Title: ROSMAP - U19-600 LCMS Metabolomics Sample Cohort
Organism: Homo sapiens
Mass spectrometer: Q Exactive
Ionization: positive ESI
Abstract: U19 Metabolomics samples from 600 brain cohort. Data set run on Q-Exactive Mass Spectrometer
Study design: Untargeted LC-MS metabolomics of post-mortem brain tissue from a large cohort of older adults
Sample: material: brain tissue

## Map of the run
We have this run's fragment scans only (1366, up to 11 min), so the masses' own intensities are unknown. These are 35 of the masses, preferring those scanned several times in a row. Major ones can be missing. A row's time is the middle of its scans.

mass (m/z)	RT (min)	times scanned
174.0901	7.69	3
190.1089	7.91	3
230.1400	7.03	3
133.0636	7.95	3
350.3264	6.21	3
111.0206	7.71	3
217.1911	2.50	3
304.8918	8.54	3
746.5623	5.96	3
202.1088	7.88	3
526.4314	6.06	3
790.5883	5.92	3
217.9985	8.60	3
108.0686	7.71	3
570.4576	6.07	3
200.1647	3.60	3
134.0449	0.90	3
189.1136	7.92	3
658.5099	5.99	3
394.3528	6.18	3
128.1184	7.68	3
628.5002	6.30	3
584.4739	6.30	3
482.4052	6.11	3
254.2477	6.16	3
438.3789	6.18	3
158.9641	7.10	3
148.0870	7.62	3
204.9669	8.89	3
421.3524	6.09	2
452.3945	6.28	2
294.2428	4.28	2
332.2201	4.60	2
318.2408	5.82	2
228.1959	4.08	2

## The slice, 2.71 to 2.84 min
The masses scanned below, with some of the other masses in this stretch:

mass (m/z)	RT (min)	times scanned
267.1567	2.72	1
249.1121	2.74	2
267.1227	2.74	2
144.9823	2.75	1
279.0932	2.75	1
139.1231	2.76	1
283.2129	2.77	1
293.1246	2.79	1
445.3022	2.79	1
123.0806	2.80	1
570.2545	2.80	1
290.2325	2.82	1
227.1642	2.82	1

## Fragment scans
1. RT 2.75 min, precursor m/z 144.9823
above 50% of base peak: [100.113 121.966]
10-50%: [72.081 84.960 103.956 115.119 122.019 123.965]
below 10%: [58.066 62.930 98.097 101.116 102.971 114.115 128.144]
Reads as inorganic or metal-containing ion. Estimated probability 0.80.

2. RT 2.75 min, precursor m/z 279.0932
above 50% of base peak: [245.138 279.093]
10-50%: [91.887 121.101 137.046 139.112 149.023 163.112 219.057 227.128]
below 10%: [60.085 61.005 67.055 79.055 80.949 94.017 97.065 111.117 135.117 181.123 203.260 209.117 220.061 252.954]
The ion is C18H16OP+. A better scan would help confirm this. Some main peaks are unassigned, so the spectrum may be mixed.

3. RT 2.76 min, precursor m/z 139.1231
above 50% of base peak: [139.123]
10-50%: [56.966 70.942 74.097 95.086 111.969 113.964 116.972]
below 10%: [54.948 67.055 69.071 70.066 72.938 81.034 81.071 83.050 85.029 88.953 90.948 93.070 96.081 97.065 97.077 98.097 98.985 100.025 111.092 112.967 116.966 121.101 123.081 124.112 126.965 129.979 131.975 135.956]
Best ion formula, uncertain: C8H15N2+. The call may need more than this one scan.

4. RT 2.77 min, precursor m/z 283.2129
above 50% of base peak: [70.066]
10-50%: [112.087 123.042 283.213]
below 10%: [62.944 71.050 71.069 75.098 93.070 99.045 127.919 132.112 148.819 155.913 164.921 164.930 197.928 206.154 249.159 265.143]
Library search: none. Formula: undetermined. Small ions: 112.087 C5H10N3+.

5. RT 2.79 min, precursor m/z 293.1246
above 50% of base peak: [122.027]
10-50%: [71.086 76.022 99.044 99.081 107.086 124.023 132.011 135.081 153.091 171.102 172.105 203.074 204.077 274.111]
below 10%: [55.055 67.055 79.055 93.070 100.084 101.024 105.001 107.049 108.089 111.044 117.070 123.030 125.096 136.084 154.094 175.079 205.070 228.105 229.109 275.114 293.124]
C12H22NO5S+; most likely C12H21NO5S as [M+H]+. No structure assigned. Estimated probability 0.84. Class: Carboxylic acids and derivatives. The selected precursor is its M+1 isotope peak.

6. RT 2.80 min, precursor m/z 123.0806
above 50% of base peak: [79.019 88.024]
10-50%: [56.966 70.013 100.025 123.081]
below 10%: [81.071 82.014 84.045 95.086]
C8H11O+; most likely C8H10O as [M+H]+. No structure assigned.

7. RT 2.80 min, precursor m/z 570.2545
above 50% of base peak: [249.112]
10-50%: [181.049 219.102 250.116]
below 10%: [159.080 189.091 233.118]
C27H40NO12+; most likely C27H36O12 as [M+NH4]+. No structure assigned. Estimated probability 0.98. Class: Lignan glycosides.
Annotated peaks:
- 249.112 C14H17O4+
- 233.118 C14H17O3+
- 219.102 C13H15O3+
- 189.091 C12H13O2+
- 181.049 C9H9O4+
- 159.080 C11H11O+

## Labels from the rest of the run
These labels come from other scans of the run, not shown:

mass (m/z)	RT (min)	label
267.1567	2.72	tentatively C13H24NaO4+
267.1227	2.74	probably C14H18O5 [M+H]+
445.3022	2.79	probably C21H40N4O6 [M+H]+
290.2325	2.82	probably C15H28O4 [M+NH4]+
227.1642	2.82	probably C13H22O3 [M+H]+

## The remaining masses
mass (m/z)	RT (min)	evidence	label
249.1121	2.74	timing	probably [M+H-H2O]+ of the molecule that gives 267.1227 (C14H18O5)
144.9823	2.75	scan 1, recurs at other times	probably an inorganic or metal-containing ion (perhaps background, or a peak's tail)
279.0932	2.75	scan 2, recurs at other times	probably C18H16OP+ (the spectrum may be mixed) (perhaps background, or a peak's tail)
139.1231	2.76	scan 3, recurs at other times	tentatively C8H15N2+ (perhaps background, or a peak's tail)
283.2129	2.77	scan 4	no label
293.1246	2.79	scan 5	perhaps an isotope peak of C12H22NO5S+
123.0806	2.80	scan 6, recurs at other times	probably C8H10O [M+H]+ (perhaps background, or a peak's tail)
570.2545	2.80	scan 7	probably C27H36O12 [M+NH4]+

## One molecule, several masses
- At 2.74 min, 2 masses probably come from one molecule, C14H18O5: 267.1227 [M+H]+ and 249.1121 [M+H-H2O]+.